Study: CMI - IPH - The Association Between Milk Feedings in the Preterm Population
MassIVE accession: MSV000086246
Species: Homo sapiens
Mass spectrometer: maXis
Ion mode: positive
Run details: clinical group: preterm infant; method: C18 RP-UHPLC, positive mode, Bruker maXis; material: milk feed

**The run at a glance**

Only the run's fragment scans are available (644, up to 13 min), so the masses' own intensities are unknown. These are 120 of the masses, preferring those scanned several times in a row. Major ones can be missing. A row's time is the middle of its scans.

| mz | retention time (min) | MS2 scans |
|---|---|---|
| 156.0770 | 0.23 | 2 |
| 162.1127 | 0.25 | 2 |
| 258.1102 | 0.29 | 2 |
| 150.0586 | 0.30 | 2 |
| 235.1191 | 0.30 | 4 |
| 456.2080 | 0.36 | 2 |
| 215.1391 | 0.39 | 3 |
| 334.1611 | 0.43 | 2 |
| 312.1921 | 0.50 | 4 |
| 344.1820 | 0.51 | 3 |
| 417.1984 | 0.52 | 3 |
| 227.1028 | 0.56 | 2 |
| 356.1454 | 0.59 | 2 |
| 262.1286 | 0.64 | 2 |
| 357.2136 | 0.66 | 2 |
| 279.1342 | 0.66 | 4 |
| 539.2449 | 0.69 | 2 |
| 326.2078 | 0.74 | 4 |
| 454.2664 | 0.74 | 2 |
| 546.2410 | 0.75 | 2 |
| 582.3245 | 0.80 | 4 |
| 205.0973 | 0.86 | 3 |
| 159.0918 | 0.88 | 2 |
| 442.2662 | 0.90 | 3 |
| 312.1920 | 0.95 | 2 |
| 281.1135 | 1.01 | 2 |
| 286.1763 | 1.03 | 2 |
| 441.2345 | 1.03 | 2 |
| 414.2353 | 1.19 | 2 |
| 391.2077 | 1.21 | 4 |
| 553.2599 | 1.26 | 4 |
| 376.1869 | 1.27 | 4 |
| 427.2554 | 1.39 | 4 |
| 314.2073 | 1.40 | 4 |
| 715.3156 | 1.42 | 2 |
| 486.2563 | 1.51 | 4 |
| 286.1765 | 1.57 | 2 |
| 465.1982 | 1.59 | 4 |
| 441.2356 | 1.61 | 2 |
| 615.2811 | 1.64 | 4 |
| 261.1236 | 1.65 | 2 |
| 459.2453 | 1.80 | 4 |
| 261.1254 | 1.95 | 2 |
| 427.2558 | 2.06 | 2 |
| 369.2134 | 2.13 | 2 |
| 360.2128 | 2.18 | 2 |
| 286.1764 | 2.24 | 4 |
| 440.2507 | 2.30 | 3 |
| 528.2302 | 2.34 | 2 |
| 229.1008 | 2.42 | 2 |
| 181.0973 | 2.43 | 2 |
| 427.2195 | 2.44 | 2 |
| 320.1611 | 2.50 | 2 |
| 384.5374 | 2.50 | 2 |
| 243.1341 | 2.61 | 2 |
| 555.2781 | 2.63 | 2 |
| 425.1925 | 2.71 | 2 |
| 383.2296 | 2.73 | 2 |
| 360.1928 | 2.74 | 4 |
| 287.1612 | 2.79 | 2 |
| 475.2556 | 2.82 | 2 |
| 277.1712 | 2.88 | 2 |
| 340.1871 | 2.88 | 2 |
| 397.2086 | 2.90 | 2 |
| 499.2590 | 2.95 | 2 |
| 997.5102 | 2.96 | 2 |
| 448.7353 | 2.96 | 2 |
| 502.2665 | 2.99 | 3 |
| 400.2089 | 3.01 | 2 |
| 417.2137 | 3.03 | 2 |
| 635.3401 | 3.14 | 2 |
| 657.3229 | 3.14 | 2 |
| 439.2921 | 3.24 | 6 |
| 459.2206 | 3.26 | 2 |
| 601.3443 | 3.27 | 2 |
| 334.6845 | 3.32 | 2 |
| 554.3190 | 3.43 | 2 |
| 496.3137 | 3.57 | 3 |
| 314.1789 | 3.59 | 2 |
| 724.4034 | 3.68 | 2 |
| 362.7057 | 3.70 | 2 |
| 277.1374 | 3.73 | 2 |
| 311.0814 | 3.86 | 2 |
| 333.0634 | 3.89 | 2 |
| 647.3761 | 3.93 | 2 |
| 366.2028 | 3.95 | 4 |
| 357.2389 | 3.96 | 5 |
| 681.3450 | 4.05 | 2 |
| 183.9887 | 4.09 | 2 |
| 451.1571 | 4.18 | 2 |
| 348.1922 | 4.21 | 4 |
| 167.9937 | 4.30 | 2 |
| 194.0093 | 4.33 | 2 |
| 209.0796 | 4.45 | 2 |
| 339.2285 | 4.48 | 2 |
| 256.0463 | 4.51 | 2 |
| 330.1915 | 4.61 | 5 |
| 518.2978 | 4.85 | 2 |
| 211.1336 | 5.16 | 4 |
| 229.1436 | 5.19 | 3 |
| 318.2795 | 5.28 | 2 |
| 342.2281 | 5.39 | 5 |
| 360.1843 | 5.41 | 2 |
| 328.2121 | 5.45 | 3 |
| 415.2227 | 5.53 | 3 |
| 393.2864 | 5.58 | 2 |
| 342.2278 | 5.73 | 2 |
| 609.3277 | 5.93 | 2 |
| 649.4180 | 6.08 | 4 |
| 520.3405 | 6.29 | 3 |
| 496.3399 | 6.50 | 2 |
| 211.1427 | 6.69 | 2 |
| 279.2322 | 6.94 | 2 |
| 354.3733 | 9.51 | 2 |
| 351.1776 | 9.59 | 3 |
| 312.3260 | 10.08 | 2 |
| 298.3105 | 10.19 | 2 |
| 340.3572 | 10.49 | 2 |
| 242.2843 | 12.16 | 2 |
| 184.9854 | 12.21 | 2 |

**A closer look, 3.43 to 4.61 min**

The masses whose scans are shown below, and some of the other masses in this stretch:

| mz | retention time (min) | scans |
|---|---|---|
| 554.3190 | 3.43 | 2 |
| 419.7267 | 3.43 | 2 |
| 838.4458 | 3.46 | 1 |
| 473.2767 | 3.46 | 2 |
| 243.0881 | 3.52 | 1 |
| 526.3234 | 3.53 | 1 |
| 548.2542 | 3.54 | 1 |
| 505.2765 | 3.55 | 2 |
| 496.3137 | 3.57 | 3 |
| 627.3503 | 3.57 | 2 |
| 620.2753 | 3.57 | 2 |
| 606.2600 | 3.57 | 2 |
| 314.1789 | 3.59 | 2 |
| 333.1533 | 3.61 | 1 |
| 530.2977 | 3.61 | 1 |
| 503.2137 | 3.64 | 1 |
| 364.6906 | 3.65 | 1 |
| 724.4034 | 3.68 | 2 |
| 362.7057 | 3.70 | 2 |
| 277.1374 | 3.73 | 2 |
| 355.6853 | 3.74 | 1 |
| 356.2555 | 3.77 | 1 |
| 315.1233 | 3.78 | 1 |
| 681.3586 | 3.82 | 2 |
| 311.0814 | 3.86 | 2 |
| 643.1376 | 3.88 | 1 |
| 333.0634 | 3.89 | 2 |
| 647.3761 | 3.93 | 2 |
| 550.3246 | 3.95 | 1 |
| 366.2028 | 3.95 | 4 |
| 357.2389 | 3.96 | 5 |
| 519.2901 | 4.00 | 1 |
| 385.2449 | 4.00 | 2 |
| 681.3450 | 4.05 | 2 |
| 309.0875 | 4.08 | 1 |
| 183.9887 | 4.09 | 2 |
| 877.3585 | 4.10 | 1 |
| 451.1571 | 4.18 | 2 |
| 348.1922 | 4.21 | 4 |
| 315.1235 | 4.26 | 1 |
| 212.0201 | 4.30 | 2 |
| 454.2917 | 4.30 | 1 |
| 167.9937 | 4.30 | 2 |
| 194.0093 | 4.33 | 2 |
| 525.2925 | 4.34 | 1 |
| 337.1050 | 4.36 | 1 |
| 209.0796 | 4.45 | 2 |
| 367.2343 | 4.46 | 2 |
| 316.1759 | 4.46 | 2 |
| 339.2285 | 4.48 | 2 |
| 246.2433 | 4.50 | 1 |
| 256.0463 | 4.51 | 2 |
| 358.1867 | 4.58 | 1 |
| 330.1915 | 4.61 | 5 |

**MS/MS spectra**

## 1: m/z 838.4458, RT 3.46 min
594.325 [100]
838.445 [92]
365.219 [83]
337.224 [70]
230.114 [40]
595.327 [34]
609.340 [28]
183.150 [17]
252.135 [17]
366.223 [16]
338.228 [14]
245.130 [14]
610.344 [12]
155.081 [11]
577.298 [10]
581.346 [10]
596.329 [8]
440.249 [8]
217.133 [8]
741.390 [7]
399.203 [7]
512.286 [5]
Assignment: Tentatively CCC(C)C(NC(=O)C1CCCN1C(=O)CNC(=O)C1CCCN1C(=O)C(Cc1ccccc1)NC(=O)C1CCCN1)C(=O)N1CCCC1C(=O)NC(CC(N)=O)C(=O)O or a related isomer (C41H59N9O10, [M+H]+). Estimated probability 0.52. Likely class: Peptidomimetics.

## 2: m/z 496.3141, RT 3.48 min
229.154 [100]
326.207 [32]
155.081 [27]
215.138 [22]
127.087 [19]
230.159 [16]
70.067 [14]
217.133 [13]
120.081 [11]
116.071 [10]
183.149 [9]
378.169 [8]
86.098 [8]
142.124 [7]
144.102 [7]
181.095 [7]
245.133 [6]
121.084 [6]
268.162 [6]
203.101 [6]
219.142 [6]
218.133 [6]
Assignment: C24H42N5O6+; most likely C24H41N5O6 as [M+H]+. No structure assigned. A better scan would help confirm this. Estimated probability 0.85.

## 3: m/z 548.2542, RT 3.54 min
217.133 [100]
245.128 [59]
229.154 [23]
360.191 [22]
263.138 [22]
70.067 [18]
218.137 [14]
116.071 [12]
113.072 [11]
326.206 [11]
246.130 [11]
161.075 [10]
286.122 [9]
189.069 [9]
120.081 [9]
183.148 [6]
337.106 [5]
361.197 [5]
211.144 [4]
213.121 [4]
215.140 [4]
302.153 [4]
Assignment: Low-mass fragments fit 120.081 C8H10N+, 116.071 C5H10NO2+. No formula scored well. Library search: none.

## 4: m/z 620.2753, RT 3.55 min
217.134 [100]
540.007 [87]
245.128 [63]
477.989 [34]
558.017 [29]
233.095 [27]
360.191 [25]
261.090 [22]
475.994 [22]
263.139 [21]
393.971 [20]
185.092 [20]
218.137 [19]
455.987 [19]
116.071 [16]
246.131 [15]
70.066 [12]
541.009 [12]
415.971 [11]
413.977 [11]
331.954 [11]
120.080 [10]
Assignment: C29H42N5O8S+; most likely C29H41N5O8S as [M+H]+. No structure assigned. A better scan would help confirm this. Estimated probability 0.90.
Ranked candidates for C29H41N5O8S [M+H]+:
  CSCCC(NC(=O)C(N)CCC(=O)O)C(=O)N1CCCC1C(=O)NC(Cc1ccccc1)C(=O)N1CCCC1C(=O)O (in silico) 10%
  none of these 90%

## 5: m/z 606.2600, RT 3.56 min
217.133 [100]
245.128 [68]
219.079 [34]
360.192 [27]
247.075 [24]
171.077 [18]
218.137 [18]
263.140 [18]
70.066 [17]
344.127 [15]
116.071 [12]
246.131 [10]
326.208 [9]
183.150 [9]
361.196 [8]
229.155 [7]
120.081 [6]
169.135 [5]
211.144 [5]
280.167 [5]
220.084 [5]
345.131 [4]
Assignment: C28H40N5O8S+; most likely C28H39N5O8S as [M+H]+. No structure assigned. Estimated probability 0.88.
Ranked candidates for C28H39N5O8S [M+H]+:
  CSCCC(NC(=O)C(N)CC(=O)O)C(=O)N1CCCC1C(=O)NC(Cc1ccccc1)C(=O)N1CCCC1C(=O)O (in silico) 19%
  CSCCC(N)C(=O)NC(CC(=O)O)C(=O)N1CCCC1C(=O)NC(Cc1ccccc1)C(=O)N1CCCC1C(=O)O (in silico) 3%
  none of these 78%

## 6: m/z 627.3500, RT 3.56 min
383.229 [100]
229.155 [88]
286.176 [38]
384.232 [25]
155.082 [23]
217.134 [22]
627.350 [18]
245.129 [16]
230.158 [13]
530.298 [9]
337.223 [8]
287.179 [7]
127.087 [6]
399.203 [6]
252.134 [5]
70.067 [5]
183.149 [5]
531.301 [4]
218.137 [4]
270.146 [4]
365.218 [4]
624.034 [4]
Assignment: Peaks explained: 383.229 C18H31N4O5+, 286.176 C13H24N3O4+, 245.129 C14H17N2O2+, 229.155 C11H21N2O3+, 217.134 C13H17N2O+, 155.082 C7H11N2O2+. [M+H]+ of C32H46N6O7; probably Isoleucine, L-prolyl-phenylalanyl-prolylglycyl-prolyl-, CCC(C)C(NC(=O)C1CCCN1C(=O)CNC(=O)C1CCCN1C(=O)C(Cc1ccccc1)NC(=O)C1CCCN1)C(=O)O or a near isomer. Estimated probability 0.71. Likely class: Polypeptides.

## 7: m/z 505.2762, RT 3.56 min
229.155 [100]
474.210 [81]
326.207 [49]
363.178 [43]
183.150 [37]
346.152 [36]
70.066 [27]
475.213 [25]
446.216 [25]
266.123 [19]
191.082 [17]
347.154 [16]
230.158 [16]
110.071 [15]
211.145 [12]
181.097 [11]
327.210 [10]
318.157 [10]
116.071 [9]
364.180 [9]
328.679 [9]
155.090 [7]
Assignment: Low-mass fragments fit 116.071 C5H10NO2+, 110.071 C5H8N3+. Possible markers: 110.071 (histidine immonium). No formula scored well. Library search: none.

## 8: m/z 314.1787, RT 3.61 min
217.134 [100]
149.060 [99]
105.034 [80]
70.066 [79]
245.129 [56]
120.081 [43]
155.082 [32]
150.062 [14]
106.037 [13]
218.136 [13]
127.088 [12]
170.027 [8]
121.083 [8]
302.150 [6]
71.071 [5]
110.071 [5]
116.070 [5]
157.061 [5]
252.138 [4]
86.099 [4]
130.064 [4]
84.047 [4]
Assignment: Low-mass fragments fit 120.081 C8H10N+. Possible markers: 120.081 (phenylalanine immonium). No formula scored well. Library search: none.

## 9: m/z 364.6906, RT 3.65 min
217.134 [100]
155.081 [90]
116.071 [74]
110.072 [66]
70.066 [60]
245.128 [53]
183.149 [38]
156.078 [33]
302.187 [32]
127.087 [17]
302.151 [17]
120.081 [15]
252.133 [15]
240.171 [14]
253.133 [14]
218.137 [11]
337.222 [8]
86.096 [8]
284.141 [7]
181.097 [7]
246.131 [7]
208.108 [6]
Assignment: Low-mass fragments fit 127.087 C6H11N2O+, 120.081 C8H10N+, 116.071 C5H10NO2+, 86.096 C5H12N+. No formula scored well. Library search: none.

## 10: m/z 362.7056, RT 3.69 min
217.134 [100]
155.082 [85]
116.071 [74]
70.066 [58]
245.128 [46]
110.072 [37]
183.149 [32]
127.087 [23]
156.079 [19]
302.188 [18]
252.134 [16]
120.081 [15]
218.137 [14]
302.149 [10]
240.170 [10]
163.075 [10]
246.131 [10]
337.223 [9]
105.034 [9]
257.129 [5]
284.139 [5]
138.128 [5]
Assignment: Low-mass fragments fit 155.082 C7H11N2O2+, 127.087 C6H11N2O+, 120.081 C8H10N+, 116.071 C5H10NO2+, 110.072 C5H8N3+. Possible markers: 110.072 (histidine immonium). No formula scored well. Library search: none.

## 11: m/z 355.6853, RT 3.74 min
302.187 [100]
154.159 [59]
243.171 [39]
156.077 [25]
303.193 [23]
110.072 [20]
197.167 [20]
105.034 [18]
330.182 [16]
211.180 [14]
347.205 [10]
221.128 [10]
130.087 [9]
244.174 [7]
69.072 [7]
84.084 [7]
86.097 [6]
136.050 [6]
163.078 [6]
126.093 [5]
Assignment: Low-mass fragments fit 130.087 C6H12NO2+, 110.072 C5H8N3+, 86.097 C5H12N+. Possible markers: 110.072 (histidine immonium). No formula scored well. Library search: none.

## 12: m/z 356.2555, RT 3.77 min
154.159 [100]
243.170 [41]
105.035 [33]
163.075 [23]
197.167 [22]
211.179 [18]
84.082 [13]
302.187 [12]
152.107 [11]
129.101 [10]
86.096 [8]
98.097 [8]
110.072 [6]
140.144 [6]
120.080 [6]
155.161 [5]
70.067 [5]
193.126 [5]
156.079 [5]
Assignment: C18H34N3O4+; most likely C18H33N3O4 as [M+H]+. No structure assigned. Estimated probability 0.73. Likely class: Carboxylic acids and derivatives.

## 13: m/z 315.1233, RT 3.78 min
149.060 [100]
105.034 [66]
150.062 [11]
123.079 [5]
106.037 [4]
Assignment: Fragments: 149.060 C9H9O2+, 105.034 C7H5O+. Likely Diethylene glycol dibenzoate, O=C(OCCOCCOC(=O)c1ccccc1)c1ccccc1 (C18H18O5, [M+H]+). Estimated probability 0.84.
Ranked candidates for C18H18O5 [M+H]+:
  Diethylene glycol dibenzoate, O=C(OCCOCCOC(=O)c1ccccc1)c1ccccc1 84%
  none of these 16%

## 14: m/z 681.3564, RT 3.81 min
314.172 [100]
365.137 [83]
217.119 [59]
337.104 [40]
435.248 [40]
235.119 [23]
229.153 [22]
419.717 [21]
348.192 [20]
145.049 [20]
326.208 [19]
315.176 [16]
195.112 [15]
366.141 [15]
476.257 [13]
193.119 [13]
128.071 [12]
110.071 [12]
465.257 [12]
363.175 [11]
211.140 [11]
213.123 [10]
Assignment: Low-mass fragments fit 110.071 C5H8N3+. No formula scored well. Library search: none.

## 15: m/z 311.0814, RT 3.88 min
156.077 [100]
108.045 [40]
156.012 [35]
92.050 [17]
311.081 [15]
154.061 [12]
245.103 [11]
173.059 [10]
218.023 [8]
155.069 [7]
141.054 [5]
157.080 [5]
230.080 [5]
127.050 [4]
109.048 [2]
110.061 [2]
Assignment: Likely Sulfadimethoxine, COc1cc(NS(=O)(=O)c2ccc(N)cc2)nc(OC)n1 (C12H14N4O4S, [M+H]+). Estimated probability 0.79. Likely class: Benzene and substituted derivatives.
Ranked candidates for C12H14N4O4S [M+H]+:
  Sulfadimethoxine, COc1cc(NS(=O)(=O)c2ccc(N)cc2)nc(OC)n1 79%
  sulphamoprine, COc1cc(OC)nc(NS(=O)(=O)c2ccc(N)cc2)n1 9%
  Sulfadoxine, COc1ncnc(NS(=O)(=O)c2ccc(N)cc2)c1OC 5%
  none of these 7%

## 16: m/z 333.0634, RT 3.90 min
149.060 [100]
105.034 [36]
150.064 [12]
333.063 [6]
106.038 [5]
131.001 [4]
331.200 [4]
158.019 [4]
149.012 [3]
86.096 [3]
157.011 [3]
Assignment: Elutes with scan 15, and together they fit one molecule, C12H14N4O4S, as [M+H]+ there and [M+Na]+ here. Likely Sulfadimethoxine, COc1cc(NS(=O)(=O)c2ccc(N)cc2)nc(OC)n1 (C12H14N4O4S, [M+Na]+). Estimated probability 0.74. Likely class: Benzene and substituted derivatives. This ion alone may not settle the call.

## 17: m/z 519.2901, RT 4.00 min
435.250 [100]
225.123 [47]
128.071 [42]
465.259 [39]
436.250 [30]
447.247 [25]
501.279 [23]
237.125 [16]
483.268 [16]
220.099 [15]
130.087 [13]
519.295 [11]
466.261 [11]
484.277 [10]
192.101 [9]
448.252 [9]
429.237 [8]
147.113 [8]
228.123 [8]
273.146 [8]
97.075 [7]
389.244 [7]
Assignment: Precursor loses 3 H2O to 465.259. Fragments: 435.250 C23H35N2O6+, 225.123 C11H17N2O3+, 128.071 C6H10NO2+. C24H43N2O10+; most likely C24H42N2O10 as [M+H]+. No structure assigned. Estimated probability 0.77.

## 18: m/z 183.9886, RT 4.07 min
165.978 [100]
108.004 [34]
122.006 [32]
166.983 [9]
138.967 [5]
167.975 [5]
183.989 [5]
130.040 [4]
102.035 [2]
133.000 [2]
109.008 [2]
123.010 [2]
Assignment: Precursor loses H2O to 165.978. [M+H]+ of C7H5NOS2; best candidate, uncertain: 2-hydroxysulfanyl-1,3-benzothiazole, OSc1nc2ccccc2s1. Estimated probability 0.60.
Ranked candidates for C7H5NOS2 [M+H]+:
  2-hydroxysulfanyl-1,3-benzothiazole, OSc1nc2ccccc2s1 60%
  none of these 40%

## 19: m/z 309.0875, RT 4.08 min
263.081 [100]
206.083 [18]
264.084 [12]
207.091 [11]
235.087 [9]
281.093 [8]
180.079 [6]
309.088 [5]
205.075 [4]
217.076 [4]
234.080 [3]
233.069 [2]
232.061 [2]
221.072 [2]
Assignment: Precursor loses CH2O2 to 263.081. Likely Flazin, O=C(O)c1cc2c([nH]c3ccccc32)c(-c2ccc(CO)o2)n1 (C17H12N2O4, [M+H]+). Estimated probability 0.81. Likely class: Harmala alkaloids.
Ranked candidates for C17H12N2O4 [M+H]+:
  Flazin, O=C(O)c1cc2c([nH]c3ccccc32)c(-c2ccc(CO)o2)n1 81%
  none of these 19%

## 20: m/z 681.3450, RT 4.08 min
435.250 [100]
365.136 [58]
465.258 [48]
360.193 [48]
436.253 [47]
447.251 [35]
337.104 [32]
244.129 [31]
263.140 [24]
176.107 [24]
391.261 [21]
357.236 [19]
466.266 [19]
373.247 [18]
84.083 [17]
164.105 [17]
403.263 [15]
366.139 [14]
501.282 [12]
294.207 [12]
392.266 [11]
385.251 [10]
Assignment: Precursor loses C6H12O6 to 501.282. No formula scored well. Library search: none.

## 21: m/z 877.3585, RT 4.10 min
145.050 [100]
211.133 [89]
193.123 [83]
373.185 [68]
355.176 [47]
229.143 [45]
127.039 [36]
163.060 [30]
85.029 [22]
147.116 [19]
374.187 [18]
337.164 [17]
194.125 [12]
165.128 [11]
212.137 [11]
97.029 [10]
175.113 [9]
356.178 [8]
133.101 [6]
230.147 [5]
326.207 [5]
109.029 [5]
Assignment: Low-mass fragments fit 165.128 C11H17O+, 163.060 C6H11O5+, 133.101 C10H13+, 127.039 C6H7O3+, 85.029 C4H5O2+. Possible markers: 163.060 (hexose oxonium). No formula scored well. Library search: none.

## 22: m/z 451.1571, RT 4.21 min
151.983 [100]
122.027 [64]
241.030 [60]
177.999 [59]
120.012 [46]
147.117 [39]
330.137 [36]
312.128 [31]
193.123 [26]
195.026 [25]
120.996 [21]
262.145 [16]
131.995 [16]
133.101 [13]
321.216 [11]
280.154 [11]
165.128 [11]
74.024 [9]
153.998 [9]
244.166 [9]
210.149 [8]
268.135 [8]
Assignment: Low-mass fragments fit 165.128 C11H17O+, 147.117 C11H15+. No formula scored well. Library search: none.

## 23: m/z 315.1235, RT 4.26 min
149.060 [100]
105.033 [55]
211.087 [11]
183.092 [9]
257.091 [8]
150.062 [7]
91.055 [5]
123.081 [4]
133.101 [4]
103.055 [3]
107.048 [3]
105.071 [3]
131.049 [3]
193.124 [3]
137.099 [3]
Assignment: Assigned ions: 149.060 C9H9O2+, 105.033 C7H5O+. Likely Diethylene glycol dibenzoate, O=C(OCCOCCOC(=O)c1ccccc1)c1ccccc1 (C18H18O5, [M+H]+). Estimated probability 0.81.
Ranked candidates for C18H18O5 [M+H]+:
  Diethylene glycol dibenzoate, O=C(OCCOCCOC(=O)c1ccccc1)c1ccccc1 81%
  none of these 19%

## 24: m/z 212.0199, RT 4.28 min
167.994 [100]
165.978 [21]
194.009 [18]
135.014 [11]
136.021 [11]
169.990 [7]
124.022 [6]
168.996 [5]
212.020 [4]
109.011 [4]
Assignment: Precursor loses H2O to 194.009, C2H6O to 165.978. Tentatively 2-(1,3-benzothiazol-2-ylsulfanyl)ethanol, OCCSc1nc2ccccc2s1 or a related isomer (C9H9NOS2, [M+H]+). Estimated probability 0.52.
Ranked candidates for C9H9NOS2 [M+H]+:
  2-(1,3-benzothiazol-2-ylsulfanyl)ethanol, OCCSc1nc2ccccc2s1 42%
  1-(1,3-benzothiazol-2-ylsulfanyl)ethanol, CC(O)Sc1nc2ccccc2s1 3%
  2-(2,1-benzothiazol-3-ylsulfanyl)ethanol, OCCSc1snc2ccccc12 3%
  none of these 52%

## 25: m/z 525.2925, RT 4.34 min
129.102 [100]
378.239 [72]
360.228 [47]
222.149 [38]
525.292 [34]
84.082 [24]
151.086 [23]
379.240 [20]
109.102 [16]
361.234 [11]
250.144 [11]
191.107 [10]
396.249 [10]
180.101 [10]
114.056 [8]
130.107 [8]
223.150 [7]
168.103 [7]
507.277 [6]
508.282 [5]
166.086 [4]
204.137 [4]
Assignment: Low-mass fragments fit 168.103 C9H14NO2+, 129.102 C6H13N2O+, 109.102 C8H13+. No formula scored well. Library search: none.

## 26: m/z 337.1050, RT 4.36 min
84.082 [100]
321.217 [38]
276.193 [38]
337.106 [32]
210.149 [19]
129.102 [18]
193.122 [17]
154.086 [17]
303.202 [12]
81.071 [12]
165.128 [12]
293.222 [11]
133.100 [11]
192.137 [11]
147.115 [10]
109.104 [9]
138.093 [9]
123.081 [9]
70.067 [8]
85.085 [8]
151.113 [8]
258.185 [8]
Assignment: Low-mass fragments fit 165.128 C11H17O+, 154.086 C8H12NO2+, 129.102 C6H13N2O+, 123.081 C8H11O+. No formula scored well. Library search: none.

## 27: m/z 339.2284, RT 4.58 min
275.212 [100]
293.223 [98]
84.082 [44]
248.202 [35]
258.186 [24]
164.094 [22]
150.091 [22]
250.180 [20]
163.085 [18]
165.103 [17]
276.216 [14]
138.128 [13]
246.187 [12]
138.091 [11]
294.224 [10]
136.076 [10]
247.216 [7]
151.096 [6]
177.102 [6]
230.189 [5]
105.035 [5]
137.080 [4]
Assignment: Precursor loses CH2O2 to 293.223, CH2O2 + H2O to 275.212. C18H31N2O4+; most likely C18H30N2O4 as [M+H]+. No structure assigned. Estimated probability 0.75.

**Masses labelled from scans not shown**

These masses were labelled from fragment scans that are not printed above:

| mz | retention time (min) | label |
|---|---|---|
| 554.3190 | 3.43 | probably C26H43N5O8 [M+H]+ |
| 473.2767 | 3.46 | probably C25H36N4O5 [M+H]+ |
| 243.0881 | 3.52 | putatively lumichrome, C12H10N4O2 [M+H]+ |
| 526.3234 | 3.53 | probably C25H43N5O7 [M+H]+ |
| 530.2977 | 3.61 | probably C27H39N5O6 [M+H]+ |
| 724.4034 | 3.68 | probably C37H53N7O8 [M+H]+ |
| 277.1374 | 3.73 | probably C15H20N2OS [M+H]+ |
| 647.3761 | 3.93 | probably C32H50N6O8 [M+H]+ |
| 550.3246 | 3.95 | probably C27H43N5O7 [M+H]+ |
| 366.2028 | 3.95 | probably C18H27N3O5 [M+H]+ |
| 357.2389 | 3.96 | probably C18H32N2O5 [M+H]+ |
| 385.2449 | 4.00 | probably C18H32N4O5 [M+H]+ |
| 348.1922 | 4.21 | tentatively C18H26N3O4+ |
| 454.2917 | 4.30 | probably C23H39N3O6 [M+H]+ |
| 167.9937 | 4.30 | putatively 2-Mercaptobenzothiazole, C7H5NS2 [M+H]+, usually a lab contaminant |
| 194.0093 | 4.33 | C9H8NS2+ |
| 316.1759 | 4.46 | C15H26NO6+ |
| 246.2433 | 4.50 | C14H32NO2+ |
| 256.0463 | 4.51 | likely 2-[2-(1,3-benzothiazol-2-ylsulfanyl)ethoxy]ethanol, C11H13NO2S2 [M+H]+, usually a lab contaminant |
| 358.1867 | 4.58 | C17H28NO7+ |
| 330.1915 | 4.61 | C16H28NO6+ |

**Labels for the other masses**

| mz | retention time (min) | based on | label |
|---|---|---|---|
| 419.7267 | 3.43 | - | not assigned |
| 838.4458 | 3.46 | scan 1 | tentatively CCC(C)C(NC(=O)C1CCCN1C(=O)CNC(=O)C1CCCN1C(=O)C(Cc1ccccc1)NC(=O)C1CCCN1)C(=O)N1CCCC1C(=O)NC(CC(N)=O)C(=O)O or an isomer, C41H59N9O10 [M+H]+ |
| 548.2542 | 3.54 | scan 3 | not assigned |
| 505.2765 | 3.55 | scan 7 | not assigned |
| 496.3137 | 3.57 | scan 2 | probably C24H41N5O6 [M+H]+ |
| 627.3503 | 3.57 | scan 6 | likely Isoleucine, L-prolyl-phenylalanyl-prolylglycyl-prolyl- or an isomer, C32H46N6O7 [M+H]+ |
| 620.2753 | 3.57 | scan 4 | probably C29H41N5O8S [M+H]+ |
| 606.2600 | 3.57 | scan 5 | probably C28H39N5O8S [M+H]+ |
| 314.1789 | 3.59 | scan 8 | not assigned |
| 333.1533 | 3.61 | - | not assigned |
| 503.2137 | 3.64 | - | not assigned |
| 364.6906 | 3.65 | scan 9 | not assigned |
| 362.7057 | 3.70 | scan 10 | not assigned |
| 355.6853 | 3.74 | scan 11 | not assigned |
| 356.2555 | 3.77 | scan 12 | probably C18H33N3O4 [M+H]+ |
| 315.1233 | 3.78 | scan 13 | likely Diethylene glycol dibenzoate, C18H18O5 [M+H]+, usually a lab contaminant |
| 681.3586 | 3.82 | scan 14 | not assigned |
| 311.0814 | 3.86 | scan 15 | likely Sulfadimethoxine, C12H14N4O4S [M+H]+, often an added standard |
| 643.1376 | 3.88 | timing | probably [2M+Na]+ of the molecule that gives 311.0814 (likely Sulfadimethoxine), often an added standard |
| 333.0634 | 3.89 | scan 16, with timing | probably [M+Na]+ of the molecule that gives 311.0814 (likely Sulfadimethoxine), often an added standard |
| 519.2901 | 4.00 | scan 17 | probably C24H42N2O10 [M+H]+ |
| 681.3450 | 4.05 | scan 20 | not assigned |
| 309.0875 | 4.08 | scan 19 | likely Flazin, C17H12N2O4 [M+H]+ |
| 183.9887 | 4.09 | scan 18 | tentatively 2-hydroxysulfanyl-1,3-benzothiazole, C7H5NOS2 [M+H]+, usually a lab contaminant |
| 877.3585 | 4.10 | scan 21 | not assigned |
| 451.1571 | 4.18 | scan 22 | not assigned |
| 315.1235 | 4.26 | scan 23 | likely Diethylene glycol dibenzoate, C18H18O5 [M+H]+, usually a lab contaminant |
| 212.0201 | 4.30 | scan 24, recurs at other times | tentatively 2-(1,3-benzothiazol-2-ylsulfanyl)ethanol or an isomer, C9H9NOS2 [M+H]+, usually a lab contaminant (perhaps background, or a peak's tail) |
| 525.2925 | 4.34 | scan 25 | not assigned |
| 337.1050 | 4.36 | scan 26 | not assigned |
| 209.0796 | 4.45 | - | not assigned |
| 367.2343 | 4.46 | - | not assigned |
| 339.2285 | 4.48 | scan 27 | probably C18H30N2O4 [M+H]+ |

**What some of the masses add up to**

- At 3.86 min, 3 masses probably come from one molecule, likely Sulfadimethoxine (C12H14N4O4S), often an added standard: 311.0814 [M+H]+, 333.0634 [M+Na]+ and 643.1376 [2M+Na]+.